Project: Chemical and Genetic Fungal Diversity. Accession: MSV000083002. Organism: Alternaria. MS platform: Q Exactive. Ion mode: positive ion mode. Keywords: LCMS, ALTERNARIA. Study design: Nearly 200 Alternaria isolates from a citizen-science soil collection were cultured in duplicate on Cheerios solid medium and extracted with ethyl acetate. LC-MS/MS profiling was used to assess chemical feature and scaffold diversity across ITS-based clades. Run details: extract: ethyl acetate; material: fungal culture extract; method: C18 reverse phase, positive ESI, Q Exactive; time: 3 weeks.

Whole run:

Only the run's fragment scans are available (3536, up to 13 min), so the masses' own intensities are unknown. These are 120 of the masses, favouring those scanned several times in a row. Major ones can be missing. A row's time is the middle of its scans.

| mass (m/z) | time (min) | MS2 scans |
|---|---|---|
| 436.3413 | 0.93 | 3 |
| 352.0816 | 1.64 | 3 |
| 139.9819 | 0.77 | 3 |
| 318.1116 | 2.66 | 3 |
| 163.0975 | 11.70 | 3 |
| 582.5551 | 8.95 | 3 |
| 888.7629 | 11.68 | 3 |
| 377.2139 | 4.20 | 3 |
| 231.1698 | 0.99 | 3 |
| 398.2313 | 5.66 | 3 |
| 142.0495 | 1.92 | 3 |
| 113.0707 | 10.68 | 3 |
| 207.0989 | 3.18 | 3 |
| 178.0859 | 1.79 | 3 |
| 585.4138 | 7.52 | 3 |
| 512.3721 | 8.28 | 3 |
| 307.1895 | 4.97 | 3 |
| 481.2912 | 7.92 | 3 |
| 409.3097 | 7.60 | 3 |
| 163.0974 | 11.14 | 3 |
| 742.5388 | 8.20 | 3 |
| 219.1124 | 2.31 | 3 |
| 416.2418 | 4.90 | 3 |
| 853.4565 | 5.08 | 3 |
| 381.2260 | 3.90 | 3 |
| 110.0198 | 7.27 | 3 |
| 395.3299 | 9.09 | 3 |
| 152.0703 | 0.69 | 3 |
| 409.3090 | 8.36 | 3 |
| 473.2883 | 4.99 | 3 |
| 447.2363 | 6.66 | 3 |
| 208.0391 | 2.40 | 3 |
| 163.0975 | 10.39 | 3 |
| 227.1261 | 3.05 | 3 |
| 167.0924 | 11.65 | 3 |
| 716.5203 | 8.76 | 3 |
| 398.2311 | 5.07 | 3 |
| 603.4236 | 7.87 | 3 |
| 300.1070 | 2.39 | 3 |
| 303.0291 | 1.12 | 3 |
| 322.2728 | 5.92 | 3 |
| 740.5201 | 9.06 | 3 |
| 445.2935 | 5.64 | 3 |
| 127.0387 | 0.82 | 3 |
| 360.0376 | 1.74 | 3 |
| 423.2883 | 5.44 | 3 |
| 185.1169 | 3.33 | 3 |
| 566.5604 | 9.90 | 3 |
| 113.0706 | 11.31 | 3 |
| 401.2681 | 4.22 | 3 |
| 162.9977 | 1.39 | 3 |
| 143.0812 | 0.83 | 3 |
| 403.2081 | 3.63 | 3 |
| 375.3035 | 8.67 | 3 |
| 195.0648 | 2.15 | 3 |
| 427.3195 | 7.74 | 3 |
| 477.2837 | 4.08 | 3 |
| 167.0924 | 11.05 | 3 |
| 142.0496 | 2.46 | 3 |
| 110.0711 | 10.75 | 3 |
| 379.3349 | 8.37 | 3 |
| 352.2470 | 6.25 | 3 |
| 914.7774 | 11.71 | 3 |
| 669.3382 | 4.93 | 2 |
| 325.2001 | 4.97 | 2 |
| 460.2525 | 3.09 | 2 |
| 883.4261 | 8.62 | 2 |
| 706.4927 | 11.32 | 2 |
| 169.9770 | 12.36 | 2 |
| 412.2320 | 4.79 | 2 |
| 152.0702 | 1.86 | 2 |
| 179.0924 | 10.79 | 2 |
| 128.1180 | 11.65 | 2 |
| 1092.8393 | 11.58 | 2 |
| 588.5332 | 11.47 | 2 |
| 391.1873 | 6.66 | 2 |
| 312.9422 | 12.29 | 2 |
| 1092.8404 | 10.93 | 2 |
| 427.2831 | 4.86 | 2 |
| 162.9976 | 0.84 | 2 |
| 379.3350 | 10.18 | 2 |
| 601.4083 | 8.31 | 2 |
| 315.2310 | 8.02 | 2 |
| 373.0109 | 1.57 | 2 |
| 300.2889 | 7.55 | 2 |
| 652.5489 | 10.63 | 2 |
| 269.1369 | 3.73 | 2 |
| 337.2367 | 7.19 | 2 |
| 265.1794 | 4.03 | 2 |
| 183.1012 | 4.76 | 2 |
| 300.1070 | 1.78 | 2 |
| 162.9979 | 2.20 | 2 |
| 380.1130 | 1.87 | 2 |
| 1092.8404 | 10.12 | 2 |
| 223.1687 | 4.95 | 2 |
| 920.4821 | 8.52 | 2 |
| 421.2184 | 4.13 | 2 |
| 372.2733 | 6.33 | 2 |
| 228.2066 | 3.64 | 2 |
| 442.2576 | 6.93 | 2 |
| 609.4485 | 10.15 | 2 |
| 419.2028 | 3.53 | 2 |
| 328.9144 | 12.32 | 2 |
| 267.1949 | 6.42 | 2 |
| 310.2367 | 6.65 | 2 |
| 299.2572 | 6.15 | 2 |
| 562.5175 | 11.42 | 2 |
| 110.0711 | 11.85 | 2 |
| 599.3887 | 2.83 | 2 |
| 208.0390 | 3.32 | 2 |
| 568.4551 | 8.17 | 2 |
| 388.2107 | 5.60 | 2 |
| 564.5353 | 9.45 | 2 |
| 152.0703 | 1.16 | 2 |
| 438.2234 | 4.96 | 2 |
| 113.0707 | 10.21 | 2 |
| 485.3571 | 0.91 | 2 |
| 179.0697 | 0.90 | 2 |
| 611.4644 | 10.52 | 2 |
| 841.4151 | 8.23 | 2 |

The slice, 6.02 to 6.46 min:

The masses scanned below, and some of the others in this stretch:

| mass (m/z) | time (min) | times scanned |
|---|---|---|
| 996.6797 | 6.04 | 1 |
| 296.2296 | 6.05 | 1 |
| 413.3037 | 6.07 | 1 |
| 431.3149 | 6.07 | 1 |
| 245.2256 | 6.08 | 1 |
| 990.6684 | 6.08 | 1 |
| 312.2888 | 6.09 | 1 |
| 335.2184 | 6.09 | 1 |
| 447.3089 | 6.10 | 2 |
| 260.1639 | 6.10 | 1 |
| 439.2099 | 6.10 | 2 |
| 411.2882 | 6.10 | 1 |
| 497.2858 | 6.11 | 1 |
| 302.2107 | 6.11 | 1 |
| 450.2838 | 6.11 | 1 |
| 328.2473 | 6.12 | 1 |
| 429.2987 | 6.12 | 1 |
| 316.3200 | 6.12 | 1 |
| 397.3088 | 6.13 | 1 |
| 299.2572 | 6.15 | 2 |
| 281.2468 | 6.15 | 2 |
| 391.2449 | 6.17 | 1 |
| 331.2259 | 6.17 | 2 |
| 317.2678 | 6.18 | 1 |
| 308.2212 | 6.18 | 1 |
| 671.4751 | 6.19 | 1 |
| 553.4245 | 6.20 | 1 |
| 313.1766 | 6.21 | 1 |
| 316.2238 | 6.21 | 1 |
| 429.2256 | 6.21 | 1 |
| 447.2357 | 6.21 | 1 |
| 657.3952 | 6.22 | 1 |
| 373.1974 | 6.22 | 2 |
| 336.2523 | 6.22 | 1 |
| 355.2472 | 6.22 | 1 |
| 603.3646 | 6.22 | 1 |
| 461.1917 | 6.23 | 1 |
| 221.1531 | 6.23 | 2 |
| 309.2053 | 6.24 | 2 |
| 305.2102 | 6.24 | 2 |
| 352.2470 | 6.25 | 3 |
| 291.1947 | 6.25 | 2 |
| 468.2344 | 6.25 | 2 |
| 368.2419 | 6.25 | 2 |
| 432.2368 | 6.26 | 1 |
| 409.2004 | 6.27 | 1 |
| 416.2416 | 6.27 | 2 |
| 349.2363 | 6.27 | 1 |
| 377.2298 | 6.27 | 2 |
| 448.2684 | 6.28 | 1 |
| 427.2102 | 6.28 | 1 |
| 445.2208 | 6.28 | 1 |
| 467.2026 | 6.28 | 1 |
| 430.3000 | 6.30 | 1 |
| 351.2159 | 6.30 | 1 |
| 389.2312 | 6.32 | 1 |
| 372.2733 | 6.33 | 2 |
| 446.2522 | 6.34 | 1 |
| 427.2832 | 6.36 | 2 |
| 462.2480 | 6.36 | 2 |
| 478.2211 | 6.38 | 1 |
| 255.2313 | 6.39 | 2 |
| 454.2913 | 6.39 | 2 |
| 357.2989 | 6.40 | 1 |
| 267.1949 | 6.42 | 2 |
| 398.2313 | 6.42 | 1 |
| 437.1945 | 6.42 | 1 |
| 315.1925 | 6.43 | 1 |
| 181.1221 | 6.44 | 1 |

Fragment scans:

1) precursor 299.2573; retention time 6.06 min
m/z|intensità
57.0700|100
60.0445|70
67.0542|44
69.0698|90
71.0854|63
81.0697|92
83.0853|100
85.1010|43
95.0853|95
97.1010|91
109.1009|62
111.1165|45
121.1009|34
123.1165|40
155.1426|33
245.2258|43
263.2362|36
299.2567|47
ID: Ion C18H35O3+, likely [M+H]+ of C18H34O3; structure open. Likely class: Fatty Acyls.
Fragment ions:
- 57.0700: C4H9+
- 67.0542: C5H7+
- 69.0698: C5H9+
- 71.0854: C5H11+
- 81.0697: C6H9+
- 83.0853: C6H11+
- 85.1010: C6H13+
- 95.0853: C7H11+
- 97.1010: C7H13+
- 109.1009: C8H13+
- 111.1165: C8H15+
- 123.1165: C9H15+
- 155.1426: C10H19O+
- 245.2258: C18H29+ (loss of 3 H2O)
- 263.2362: C18H31O+ (loss of 2 H2O)
- 299.2567: C18H35O3+ (precursor)
Possible structures for C18H34O3 [M+H]+ (probability):
- 0.46 9-Oxooctadecanoic acid, CCCCCCCCCC(=O)CCCCCCCC(=O)O
- 0.05 10-Oxooctadecanoic acid, CCCCCCCCC(=O)CCCCCCCCC(=O)O
- 0.04 FA 18:1+1O, CCCCCCCCC1OC1CCCCCCCC(=O)O
- 0.45 none of these

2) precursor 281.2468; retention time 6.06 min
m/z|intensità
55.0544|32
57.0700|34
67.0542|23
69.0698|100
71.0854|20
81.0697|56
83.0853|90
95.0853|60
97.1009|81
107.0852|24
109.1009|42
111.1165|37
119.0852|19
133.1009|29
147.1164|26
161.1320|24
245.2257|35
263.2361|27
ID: The ion is C18H33O2+. Likely class: Fatty Acyls.
Fragment ions:
- 55.0544: C4H7+
- 57.0700: C4H9+
- 67.0542: C5H7+
- 69.0698: C5H9+
- 71.0854: C5H11+
- 81.0697: C6H9+
- 83.0853: C6H11+
- 95.0853: C7H11+
- 97.1009: C7H13+
- 107.0852: C8H11+
- 109.1009: C8H13+
- 111.1165: C8H15+
- 119.0852: C9H11+
- 147.1164: C11H15+
- 245.2257: C18H29+ (loss of 2 H2O)
- 263.2361: C18H31O+ (loss of H2O)

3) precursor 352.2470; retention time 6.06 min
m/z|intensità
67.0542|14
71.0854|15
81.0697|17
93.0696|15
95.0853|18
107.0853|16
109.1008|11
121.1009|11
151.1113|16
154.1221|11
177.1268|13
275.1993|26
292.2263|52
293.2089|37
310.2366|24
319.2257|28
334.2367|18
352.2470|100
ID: A weak lead: FA 18:3;O amide of glycine, C20H33NO4, [M+H]+.
Fragment ions:
- 67.0542: C5H7+
- 71.0854: C5H11+
- 81.0697: C6H9+
- 93.0696: C7H9+
- 95.0853: C7H11+
- 107.0853: C8H11+
- 109.1008: C8H13+
- 151.1113: C10H15O+
- 154.1221: C9H16NO+
- 177.1268: C12H17O+
- 275.1993: C18H27O2+ (loss of C2H7NO2)
- 292.2263: C18H30NO2+ (loss of C2H4O2)
- 310.2366: C18H32NO3+ (loss of C2H2O)
- 334.2367: C20H32NO3+ (loss of H2O)
- 352.2470: C20H34NO4+ (precursor)

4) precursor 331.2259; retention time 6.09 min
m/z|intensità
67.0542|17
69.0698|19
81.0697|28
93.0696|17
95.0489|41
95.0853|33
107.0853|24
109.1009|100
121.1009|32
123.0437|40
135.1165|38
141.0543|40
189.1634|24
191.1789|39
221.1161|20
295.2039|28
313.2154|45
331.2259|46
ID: Ion C21H31O3+, likely [M+H]+ of C21H30O3; structure open. Likely class: Prenol lipids.
Fragment ions:
- 67.0542: C5H7+
- 69.0698: C5H9+
- 81.0697: C6H9+
- 93.0696: C7H9+
- 95.0489: C6H7O+
- 95.0853: C7H11+
- 107.0853: C8H11+
- 109.1009: C8H13+
- 123.0437: C7H7O2+
- 135.1165: C10H15+
- 141.0543: C7H9O3+
- 189.1634: C14H21+
- 191.1789: C14H23+
- 221.1161: C13H17O3+
- 313.2154: C21H29O2+ (loss of H2O)
- 331.2259: C21H31O3+ (precursor)

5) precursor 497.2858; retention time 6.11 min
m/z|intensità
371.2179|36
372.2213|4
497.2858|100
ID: Ion C28H42NaO6+, likely [M+Na]+ of C28H42O6; structure open.
Fragment ions:
- 371.2179: C21H32NaO4+
- 497.2858: C28H42NaO6+ (precursor)

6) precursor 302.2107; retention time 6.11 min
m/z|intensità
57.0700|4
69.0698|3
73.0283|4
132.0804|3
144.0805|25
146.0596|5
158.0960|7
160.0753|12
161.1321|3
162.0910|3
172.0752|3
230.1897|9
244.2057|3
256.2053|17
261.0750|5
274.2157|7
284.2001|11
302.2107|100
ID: The ion is C19H28NO2+.
Fragment ions:
- 57.0700: C4H9+
- 69.0698: C5H9+
- 73.0283: C3H5O2+
- 132.0804: C9H10N+
- 144.0805: C10H10N+
- 146.0596: C9H8NO+
- 158.0960: C11H12N+
- 160.0753: C10H10NO+
- 161.1321: C12H17+
- 162.0910: C10H12NO+
- 172.0752: C11H10NO+
- 230.1897: C16H24N+ (loss of C3H4O2)
- 244.2057: C17H26N+ (loss of C2H2O2)
- 256.2053: C18H26N+ (loss of CH2O2)
- 274.2157: C18H28NO+ (loss of CO)
- 284.2001: C19H26NO+ (loss of H2O)
- 302.2107: C19H28NO2+ (precursor)

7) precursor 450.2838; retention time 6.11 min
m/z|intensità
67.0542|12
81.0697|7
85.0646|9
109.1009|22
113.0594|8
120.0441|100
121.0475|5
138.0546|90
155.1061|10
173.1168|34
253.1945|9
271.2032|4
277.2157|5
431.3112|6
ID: Ion C25H40NO6+, likely [M+H]+ of C25H39NO6; structure open.
Fragment ions:
- 67.0542: C5H7+
- 81.0697: C6H9+
- 85.0646: C5H9O+
- 109.1009: C8H13+
- 113.0594: C6H9O2+
- 120.0441: C7H6NO+
- 138.0546: C7H8NO2+
- 155.1061: C9H15O2+
- 173.1168: C9H17O3+
- 253.1945: C19H25+
- 277.2157: C18H29O2+

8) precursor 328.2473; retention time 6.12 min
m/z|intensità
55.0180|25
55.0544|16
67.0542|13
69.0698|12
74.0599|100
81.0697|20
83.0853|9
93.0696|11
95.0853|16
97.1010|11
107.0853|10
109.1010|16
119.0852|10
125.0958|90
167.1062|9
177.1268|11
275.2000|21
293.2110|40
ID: The ion is C18H34NO4+.
Fragment ions:
- 55.0180: C3H3O+
- 55.0544: C4H7+
- 67.0542: C5H7+
- 69.0698: C5H9+
- 81.0697: C6H9+
- 83.0853: C6H11+
- 93.0696: C7H9+
- 95.0853: C7H11+
- 97.1010: C7H13+
- 107.0853: C8H11+
- 109.1010: C8H13+
- 119.0852: C9H11+
- 125.0958: C8H13O+
- 167.1062: C10H15O2+
- 177.1268: C12H17O+
- 275.2000: C18H27O2+ (loss of 2 H2O + NH3)
- 293.2110: C18H29O3+ (loss of H2O + NH3)

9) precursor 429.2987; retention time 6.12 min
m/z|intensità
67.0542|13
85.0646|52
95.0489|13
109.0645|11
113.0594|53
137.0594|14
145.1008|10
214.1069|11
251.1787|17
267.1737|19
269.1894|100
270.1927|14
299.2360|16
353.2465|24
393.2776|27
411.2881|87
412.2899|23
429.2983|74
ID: The ion is C27H41O4+.
Fragment ions:
- 67.0542: C5H7+
- 85.0646: C5H9O+
- 95.0489: C6H7O+
- 109.0645: C7H9O+
- 113.0594: C6H9O2+
- 137.0594: C8H9O2+
- 145.1008: C11H13+
- 251.1787: C19H23+
- 267.1737: C19H23O+
- 269.1894: C19H25O+
- 299.2360: C21H31O+
- 353.2465: C24H33O2+ (loss of C3H8O2)
- 393.2776: C27H37O2+ (loss of 2 H2O)
- 411.2881: C27H39O3+ (loss of H2O)
- 429.2983: C27H41O4+ (precursor)

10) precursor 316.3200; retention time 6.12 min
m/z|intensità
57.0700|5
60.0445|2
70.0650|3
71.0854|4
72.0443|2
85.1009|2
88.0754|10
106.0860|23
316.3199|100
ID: The ion is C19H42NO2+.
Fragment ions:
- 57.0700: C4H9+
- 71.0854: C5H11+
- 85.1009: C6H13+
- 316.3199: C19H42NO2+ (precursor)

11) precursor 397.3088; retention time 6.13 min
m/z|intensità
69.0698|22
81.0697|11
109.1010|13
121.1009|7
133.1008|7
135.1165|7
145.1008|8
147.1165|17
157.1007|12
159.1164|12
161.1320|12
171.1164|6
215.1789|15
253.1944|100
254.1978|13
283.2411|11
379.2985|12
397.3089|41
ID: The ion is C27H41O2+.
Fragment ions:
- 69.0698: C5H9+
- 81.0697: C6H9+
- 109.1010: C8H13+
- 135.1165: C10H15+
- 145.1008: C11H13+
- 147.1165: C11H15+
- 157.1007: C12H13+
- 159.1164: C12H15+
- 161.1320: C12H17+
- 171.1164: C13H15+
- 215.1789: C16H23+
- 253.1944: C19H25+
- 283.2411: C21H31+
- 379.2985: C27H39O+ (loss of H2O)
- 397.3089: C27H41O2+ (precursor)

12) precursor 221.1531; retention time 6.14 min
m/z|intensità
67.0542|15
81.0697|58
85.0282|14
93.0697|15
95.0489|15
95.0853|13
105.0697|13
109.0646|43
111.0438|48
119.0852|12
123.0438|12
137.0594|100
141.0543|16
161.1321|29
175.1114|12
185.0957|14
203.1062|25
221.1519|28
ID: The ion is C14H21O2+.
Fragment ions:
- 67.0542: C5H7+
- 81.0697: C6H9+
- 85.0282: C4H5O2+
- 93.0697: C7H9+
- 95.0489: C6H7O+
- 95.0853: C7H11+
- 105.0697: C8H9+
- 109.0646: C7H9O+
- 111.0438: C6H7O2+
- 119.0852: C9H11+
- 123.0438: C7H7O2+ (loss of C7H14)
- 137.0594: C8H9O2+ (loss of C6H12)
- 161.1321: C12H17+ (loss of C2H4O2)
- 175.1114: C12H15O+ (loss of C2H6O)
- 221.1519: C14H21O2+ (precursor)

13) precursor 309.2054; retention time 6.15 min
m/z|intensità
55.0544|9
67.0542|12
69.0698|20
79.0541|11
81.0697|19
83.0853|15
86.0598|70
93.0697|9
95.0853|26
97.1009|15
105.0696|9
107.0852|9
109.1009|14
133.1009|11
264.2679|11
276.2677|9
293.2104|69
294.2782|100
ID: The ion is C18H29O4+. This scan alone may not settle the call.

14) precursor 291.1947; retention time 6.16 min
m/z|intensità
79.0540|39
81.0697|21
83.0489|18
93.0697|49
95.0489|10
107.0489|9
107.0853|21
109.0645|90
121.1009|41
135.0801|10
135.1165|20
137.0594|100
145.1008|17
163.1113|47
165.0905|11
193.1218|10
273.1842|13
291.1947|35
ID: The ion is C18H27O3+.
Fragment ions:
- 79.0540: C6H7+
- 81.0697: C6H9+
- 83.0489: C5H7O+
- 93.0697: C7H9+
- 95.0489: C6H7O+
- 107.0489: C7H7O+
- 107.0853: C8H11+
- 109.0645: C7H9O+
- 135.0801: C9H11O+
- 135.1165: C10H15+
- 137.0594: C8H9O2+
- 145.1008: C11H13+
- 163.1113: C11H15O+
- 165.0905: C10H13O2+
- 193.1218: C12H17O2+ (loss of C6H10O)
- 273.1842: C18H25O2+ (loss of H2O)
- 291.1947: C18H27O3+ (precursor)

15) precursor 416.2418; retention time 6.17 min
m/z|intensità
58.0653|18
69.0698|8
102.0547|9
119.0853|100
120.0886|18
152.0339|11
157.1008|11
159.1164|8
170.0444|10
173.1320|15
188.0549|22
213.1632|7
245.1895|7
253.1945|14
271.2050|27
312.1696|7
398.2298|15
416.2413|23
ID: Ion C24H34NO5+, likely [M+H]+ of C24H33NO5; structure open.
Fragment ions:
- 58.0653: C3H8N+
- 69.0698: C5H9+
- 102.0547: C4H8NO2+
- 119.0853: C9H11+
- 152.0339: C7H6NO3+
- 157.1008: C12H13+
- 159.1164: C12H15+
- 170.0444: C7H8NO4+
- 173.1320: C13H17+
- 188.0549: C7H10NO5+
- 213.1632: C16H21+
- 245.1895: C17H25O+
- 253.1945: C19H25+
- 271.2050: C19H27O+
- 416.2413: C24H34NO5+ (precursor)

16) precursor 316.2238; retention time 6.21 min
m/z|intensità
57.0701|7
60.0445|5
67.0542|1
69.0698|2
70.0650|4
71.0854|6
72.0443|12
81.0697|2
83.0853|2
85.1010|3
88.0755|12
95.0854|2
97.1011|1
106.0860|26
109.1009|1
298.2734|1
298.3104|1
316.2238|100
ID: The ion is C18H31NNaO2+. This ion alone may not settle the call.
Fragment ions:
- 57.0701: C4H9+
- 60.0445: C2H6NO+
- 67.0542: C5H7+
- 69.0698: C5H9+
- 70.0650: C4H8N+
- 71.0854: C5H11+
- 72.0443: C3H6NO+
- 81.0697: C6H9+
- 83.0853: C6H11+
- 85.1010: C6H13+
- 88.0755: C4H10NO+
- 95.0854: C7H11+
- 97.1011: C7H13+
- 106.0860: C4H12NO2+
- 109.1009: C8H13+
- 316.2238: C18H31NNaO2+ (precursor)

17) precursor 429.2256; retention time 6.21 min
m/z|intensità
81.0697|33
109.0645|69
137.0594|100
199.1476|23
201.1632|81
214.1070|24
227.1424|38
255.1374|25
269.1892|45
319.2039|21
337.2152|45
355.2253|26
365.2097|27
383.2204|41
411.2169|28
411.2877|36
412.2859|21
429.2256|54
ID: The ion is C25H33O6+.
Fragment ions:
- 81.0697: C6H9+
- 109.0645: C7H9O+
- 137.0594: C8H9O2+
- 199.1476: C15H19+
- 201.1632: C15H21+
- 227.1424: C16H19O+
- 255.1374: C17H19O2+
- 269.1892: C19H25O+
- 319.2039: C23H27O+
- 337.2152: C23H29O2+ (loss of C2H4O4)
- 355.2253: C23H31O3+ (loss of C2H2O3)
- 365.2097: C24H29O3+ (loss of CH2O2 + H2O)
- 383.2204: C24H31O4+ (loss of CH2O2)
- 411.2169: C25H31O5+ (loss of H2O)
- 429.2256: C25H33O6+ (precursor)

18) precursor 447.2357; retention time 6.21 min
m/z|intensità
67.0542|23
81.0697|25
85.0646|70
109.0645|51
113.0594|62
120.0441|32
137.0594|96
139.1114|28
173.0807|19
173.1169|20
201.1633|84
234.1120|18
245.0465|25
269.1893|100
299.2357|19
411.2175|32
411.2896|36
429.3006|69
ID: Tentative composition C25H35O7+. This ion alone may not settle the call.
Fragment ions:
- 67.0542: C5H7+
- 81.0697: C6H9+
- 85.0646: C5H9O+
- 109.0645: C7H9O+
- 113.0594: C6H9O2+
- 137.0594: C8H9O2+
- 139.1114: C9H15O+
- 173.0807: C8H13O4+
- 173.1169: C9H17O3+
- 201.1633: C15H21+
- 269.1893: C19H25O+
- 299.2357: C21H31O+

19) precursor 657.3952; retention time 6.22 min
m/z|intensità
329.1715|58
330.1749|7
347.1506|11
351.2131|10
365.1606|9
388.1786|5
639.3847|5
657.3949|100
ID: Ion C36H58NaO9+, likely [M+Na]+ of C36H58O9; structure open.
Fragment ions:
- 329.1715: C18H26NaO4+
- 351.2131: C18H32NaO5+
- 639.3847: C36H56NaO8+ (loss of H2O)
- 657.3949: C36H58NaO9+ (precursor)

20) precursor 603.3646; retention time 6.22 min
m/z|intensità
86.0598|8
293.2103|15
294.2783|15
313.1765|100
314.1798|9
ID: The ion is C36H52NaO6+.
Fragment ions:
- 293.2103: C18H29O3+
- 313.1765: C18H26NaO3+

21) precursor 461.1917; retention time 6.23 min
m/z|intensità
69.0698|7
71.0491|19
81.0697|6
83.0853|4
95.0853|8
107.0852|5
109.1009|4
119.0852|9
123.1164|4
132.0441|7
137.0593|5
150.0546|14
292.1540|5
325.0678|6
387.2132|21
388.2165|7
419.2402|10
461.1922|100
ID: Low-mass fragments fit 123.1164 C9H15+, 119.0852 C9H11+, 109.1009 C8H13+, 107.0852 C8H11+, 95.0853 C7H11+, 83.0853 C6H11+, 81.0697 C6H9+, 71.0491 C4H7O+, 69.0698 C5H9+.

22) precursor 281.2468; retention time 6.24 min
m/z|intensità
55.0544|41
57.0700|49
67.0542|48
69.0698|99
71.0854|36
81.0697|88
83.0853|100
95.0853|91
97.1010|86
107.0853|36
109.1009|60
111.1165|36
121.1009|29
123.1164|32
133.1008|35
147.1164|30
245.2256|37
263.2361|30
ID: The ion is C18H33O2+. Likely class: Fatty Acyls.
Fragment ions:
- 55.0544: C4H7+
- 57.0700: C4H9+
- 67.0542: C5H7+
- 69.0698: C5H9+
- 71.0854: C5H11+
- 81.0697: C6H9+
- 83.0853: C6H11+
- 95.0853: C7H11+
- 97.1010: C7H13+
- 107.0853: C8H11+
- 109.1009: C8H13+
- 111.1165: C8H15+
- 123.1164: C9H15+
- 147.1164: C11H15+
- 245.2256: C18H29+ (loss of 2 H2O)
- 263.2361: C18H31O+ (loss of H2O)

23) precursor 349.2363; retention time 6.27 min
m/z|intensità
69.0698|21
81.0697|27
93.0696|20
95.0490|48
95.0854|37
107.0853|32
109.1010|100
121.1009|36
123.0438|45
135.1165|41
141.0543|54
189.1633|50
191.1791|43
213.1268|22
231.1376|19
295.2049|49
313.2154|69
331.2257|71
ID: Ion C21H33O4+, likely [M+H]+ of C21H32O4; structure open. Likely class: Prenol lipids.
Fragment ions:
- 69.0698: C5H9+
- 81.0697: C6H9+
- 93.0696: C7H9+
- 95.0490: C6H7O+
- 95.0854: C7H11+
- 107.0853: C8H11+
- 109.1010: C8H13+
- 123.0438: C7H7O2+
- 135.1165: C10H15+
- 141.0543: C7H9O3+
- 189.1633: C14H21+
- 191.1791: C14H23+
- 231.1376: C15H19O2+
- 295.2049: C21H27O+ (loss of 3 H2O)
- 313.2154: C21H29O2+ (loss of 2 H2O)
- 331.2257: C21H31O3+ (loss of H2O)

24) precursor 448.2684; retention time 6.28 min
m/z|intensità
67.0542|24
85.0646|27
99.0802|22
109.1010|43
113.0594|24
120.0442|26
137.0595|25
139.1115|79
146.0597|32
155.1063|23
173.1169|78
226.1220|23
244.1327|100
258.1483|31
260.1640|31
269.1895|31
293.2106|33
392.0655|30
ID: Tentative composition C25H38NO6+.
Fragment ions:
- 67.0542: C5H7+
- 85.0646: C5H9O+
- 99.0802: C6H11O+
- 109.1010: C8H13+
- 113.0594: C6H9O2+
- 120.0442: C7H6NO+
- 137.0595: C8H9O2+
- 139.1115: C9H15O+
- 146.0597: C9H8NO+
- 155.1063: C9H15O2+
- 173.1169: C9H17O3+
- 226.1220: C15H16NO+
- 244.1327: C15H18NO2+
- 258.1483: C16H20NO2+
- 260.1640: C16H22NO2+
- 269.1895: C19H25O+
- 293.2106: C18H29O3+

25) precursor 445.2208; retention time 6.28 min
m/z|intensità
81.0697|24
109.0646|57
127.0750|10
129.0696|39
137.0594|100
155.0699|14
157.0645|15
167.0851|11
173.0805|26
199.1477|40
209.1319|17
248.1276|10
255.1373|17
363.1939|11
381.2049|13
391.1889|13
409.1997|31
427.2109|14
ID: The ion is C25H33O7+.
Fragment ions:
- 81.0697: C6H9+
- 109.0646: C7H9O+
- 127.0750: C7H11O2+
- 129.0696: C10H9+
- 137.0594: C8H9O2+
- 155.0699: C8H11O3+
- 157.0645: C11H9O+
- 167.0851: C13H11+
- 173.0805: C8H13O4+
- 199.1477: C15H19+
- 209.1319: C16H17+
- 255.1373: C17H19O2+
- 363.1939: C24H27O3+
- 381.2049: C24H29O4+ (loss of CH2O2 + H2O)
- 391.1889: C25H27O4+ (loss of 3 H2O)
- 409.1997: C25H29O5+ (loss of 2 H2O)
- 427.2109: C25H31O6+ (loss of H2O)

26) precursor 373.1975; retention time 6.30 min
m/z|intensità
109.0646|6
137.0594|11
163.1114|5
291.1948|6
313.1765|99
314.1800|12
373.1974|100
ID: Ion C20H30NaO5+, likely [M+Na]+ of C20H30O5; structure open.
Fragment ions:
- 109.0646: C7H9O+
- 137.0594: C8H9O2+
- 163.1114: C11H15O+
- 291.1948: C18H27O3+ (loss of C2H3NaO2)
- 313.1765: C18H26NaO3+ (loss of C2H4O2)
- 373.1974: C20H30NaO5+ (precursor)

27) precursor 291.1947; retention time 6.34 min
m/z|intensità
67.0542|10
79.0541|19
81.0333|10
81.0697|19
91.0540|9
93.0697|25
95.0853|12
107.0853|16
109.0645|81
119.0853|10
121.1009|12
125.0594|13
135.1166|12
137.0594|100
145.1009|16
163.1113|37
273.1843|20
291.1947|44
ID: The ion is C18H27O3+.
Fragment ions:
- 67.0542: C5H7+
- 79.0541: C6H7+
- 81.0333: C5H5O+
- 81.0697: C6H9+
- 91.0540: C7H7+
- 93.0697: C7H9+
- 95.0853: C7H11+
- 107.0853: C8H11+
- 109.0645: C7H9O+
- 119.0853: C9H11+
- 125.0594: C7H9O2+
- 135.1166: C10H15+
- 137.0594: C8H9O2+
- 145.1009: C11H13+
- 163.1113: C11H15O+
- 273.1843: C18H25O2+ (loss of H2O)
- 291.1947: C18H27O3+ (precursor)

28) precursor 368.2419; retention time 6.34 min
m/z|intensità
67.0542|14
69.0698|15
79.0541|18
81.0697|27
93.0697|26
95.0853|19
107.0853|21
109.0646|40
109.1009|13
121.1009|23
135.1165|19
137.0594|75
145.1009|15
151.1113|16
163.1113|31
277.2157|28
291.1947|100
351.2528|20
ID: Elutes with scan 26, and together they fit one molecule, C20H30O5, as [M+Na]+ there and [M+NH4]+ here. So this ion is probably C20H34NO5+.
Fragment ions:
- 67.0542: C5H7+
- 69.0698: C5H9+
- 79.0541: C6H7+
- 81.0697: C6H9+
- 93.0697: C7H9+
- 95.0853: C7H11+
- 107.0853: C8H11+
- 109.0646: C7H9O+
- 109.1009: C8H13+
- 135.1165: C10H15+
- 137.0594: C8H9O2+
- 145.1009: C11H13+
- 151.1113: C10H15O+
- 163.1113: C11H15O+
- 277.2157: C18H29O2+ (loss of C2H5NO3)
- 291.1947: C18H27O3+ (loss of C2H7NO2)

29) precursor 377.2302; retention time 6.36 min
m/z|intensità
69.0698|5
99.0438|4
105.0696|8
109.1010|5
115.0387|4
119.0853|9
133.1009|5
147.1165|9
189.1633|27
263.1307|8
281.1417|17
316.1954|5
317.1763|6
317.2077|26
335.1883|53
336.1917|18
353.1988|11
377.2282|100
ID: Low-mass fragments fit 147.1165 C11H15+, 119.0853 C9H11+, 115.0387 C5H7O3+, 109.1010 C8H13+, 105.0696 C8H9+, 99.0438 C5H7O2+, 69.0698 C5H9+.

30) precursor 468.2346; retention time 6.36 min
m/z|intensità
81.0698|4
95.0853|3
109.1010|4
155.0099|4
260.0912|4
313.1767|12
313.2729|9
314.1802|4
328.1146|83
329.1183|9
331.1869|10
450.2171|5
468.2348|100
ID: The ion is C25H35NNaO6+. This ion alone may not settle the call.
Fragment ions:
- 81.0698: C6H9+
- 95.0853: C7H11+
- 109.1010: C8H13+
- 260.0912: C14H14NO4+
- 313.1767: C18H26NaO3+
- 328.1146: C16H19NNaO5+
- 331.1869: C18H28NaO4+
- 468.2348: C25H35NNaO6+ (precursor)

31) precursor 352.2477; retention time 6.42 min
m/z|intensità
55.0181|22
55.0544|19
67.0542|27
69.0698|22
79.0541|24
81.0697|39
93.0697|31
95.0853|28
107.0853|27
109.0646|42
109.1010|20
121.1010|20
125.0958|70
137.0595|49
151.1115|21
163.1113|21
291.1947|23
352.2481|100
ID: The ion is C20H34NO4+.
Fragment ions:
- 55.0181: C3H3O+
- 55.0544: C4H7+
- 67.0542: C5H7+
- 69.0698: C5H9+
- 79.0541: C6H7+
- 81.0697: C6H9+
- 93.0697: C7H9+
- 95.0853: C7H11+
- 107.0853: C8H11+
- 109.0646: C7H9O+
- 109.1010: C8H13+
- 125.0958: C8H13O+
- 137.0595: C8H9O2+
- 151.1115: C10H15O+
- 163.1113: C11H15O+
- 291.1947: C18H27O3+ (loss of C2H7NO)
- 352.2481: C20H34NO4+ (precursor)

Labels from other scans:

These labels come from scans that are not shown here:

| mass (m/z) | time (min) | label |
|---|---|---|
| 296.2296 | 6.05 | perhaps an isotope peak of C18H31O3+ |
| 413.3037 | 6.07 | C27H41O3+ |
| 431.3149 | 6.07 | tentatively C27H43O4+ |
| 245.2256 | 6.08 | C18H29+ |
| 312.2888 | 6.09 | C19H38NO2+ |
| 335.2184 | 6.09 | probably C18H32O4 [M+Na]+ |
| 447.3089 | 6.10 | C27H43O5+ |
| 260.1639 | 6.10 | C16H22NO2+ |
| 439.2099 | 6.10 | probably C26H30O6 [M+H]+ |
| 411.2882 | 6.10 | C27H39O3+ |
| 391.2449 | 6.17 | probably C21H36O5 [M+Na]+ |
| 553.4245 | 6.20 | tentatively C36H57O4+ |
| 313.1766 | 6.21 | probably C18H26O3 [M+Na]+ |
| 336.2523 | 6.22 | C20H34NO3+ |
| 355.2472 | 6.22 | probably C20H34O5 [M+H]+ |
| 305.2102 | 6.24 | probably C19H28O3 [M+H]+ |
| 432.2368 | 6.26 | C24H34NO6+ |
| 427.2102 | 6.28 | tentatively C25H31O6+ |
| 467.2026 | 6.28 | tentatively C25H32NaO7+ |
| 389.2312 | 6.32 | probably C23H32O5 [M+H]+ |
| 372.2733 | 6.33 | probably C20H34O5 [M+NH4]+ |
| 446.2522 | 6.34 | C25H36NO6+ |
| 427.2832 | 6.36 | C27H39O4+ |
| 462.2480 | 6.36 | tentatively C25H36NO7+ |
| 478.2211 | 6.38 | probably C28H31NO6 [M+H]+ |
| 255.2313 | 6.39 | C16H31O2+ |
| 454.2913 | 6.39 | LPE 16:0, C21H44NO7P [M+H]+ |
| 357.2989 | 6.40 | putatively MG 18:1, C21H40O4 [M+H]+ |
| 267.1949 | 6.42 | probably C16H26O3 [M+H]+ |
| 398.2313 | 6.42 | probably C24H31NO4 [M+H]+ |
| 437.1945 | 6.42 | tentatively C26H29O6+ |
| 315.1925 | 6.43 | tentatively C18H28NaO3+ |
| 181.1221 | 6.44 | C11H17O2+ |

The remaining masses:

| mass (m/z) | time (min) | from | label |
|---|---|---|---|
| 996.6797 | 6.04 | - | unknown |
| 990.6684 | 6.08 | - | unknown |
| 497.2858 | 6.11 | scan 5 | probably C28H42O6 [M+Na]+ |
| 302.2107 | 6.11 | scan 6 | C19H28NO2+ |
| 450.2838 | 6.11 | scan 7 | probably C25H39NO6 [M+H]+ |
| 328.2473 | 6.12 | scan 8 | C18H34NO4+ |
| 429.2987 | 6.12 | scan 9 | C27H41O4+ |
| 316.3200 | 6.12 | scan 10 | C19H42NO2+ |
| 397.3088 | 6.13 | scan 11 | C27H41O2+ |
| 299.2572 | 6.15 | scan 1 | probably C18H34O3 [M+H]+ |
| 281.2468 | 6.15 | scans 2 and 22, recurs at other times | C18H33O2+ (perhaps background, or a peak's tail) |
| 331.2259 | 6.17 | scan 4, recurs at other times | probably C21H30O3 [M+H]+ (perhaps background, or a peak's tail) |
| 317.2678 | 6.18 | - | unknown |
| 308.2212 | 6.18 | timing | probably [M+NH4]+ of the molecule that gives 313.1766 (C18H26O3) |
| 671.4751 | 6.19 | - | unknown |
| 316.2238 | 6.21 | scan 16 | probably C18H31NNaO2+ |
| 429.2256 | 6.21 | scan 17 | C25H33O6+ |
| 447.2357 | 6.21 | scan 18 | tentatively C25H35O7+ |
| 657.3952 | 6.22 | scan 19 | probably C36H58O9 [M+Na]+ |
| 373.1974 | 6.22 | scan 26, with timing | probably [M+Na]+ of the molecule that gives 368.2419 (C20H30O5) |
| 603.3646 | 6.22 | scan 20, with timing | probably [2M+Na]+ of the molecule that gives 313.1766 (C18H26O3) |
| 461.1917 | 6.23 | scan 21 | unknown |
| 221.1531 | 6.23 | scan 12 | C14H21O2+ |
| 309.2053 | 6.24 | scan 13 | probably C18H29O4+ |
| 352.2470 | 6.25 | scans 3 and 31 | tentatively FA 18:3;O amide of glycine, C20H33NO4 [M+H]+ |
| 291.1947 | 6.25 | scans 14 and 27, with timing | probably [M+H]+ of the molecule that gives 313.1766 (C18H26O3) |
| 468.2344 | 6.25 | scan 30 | probably C25H35NNaO6+ |
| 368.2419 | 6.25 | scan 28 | probably C20H30O5 [M+NH4]+ |
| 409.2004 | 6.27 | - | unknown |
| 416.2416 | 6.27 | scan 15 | probably C24H33NO5 [M+H]+ |
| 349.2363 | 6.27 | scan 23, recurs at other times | probably C21H32O4 [M+H]+ (perhaps background, or a peak's tail) |
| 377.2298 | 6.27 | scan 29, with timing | probably [M+Na]+ of the molecule that gives 355.2472 (C20H34O5) |
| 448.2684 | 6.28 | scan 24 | tentatively C25H38NO6+ |
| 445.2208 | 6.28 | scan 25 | C25H33O7+ |
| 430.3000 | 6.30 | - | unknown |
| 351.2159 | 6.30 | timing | probably [M+H]+ of the molecule that gives 368.2419 (C20H30O5) |

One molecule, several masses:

- At 6.21 min, 4 masses probably come from one molecule, C18H26O3: 313.1766 [M+Na]+, 291.1947 [M+H]+, 308.2212 [M+NH4]+ and 603.3646 [2M+Na]+.
- At 6.22 min, 2 masses probably come from one molecule, C20H34O5: 355.2472 [M+H]+ and 377.2298 [M+Na]+.
- At 6.25 min, 3 masses probably come from one molecule, C20H30O5: 368.2419 [M+NH4]+, 351.2159 [M+H]+ and 373.1974 [M+Na]+.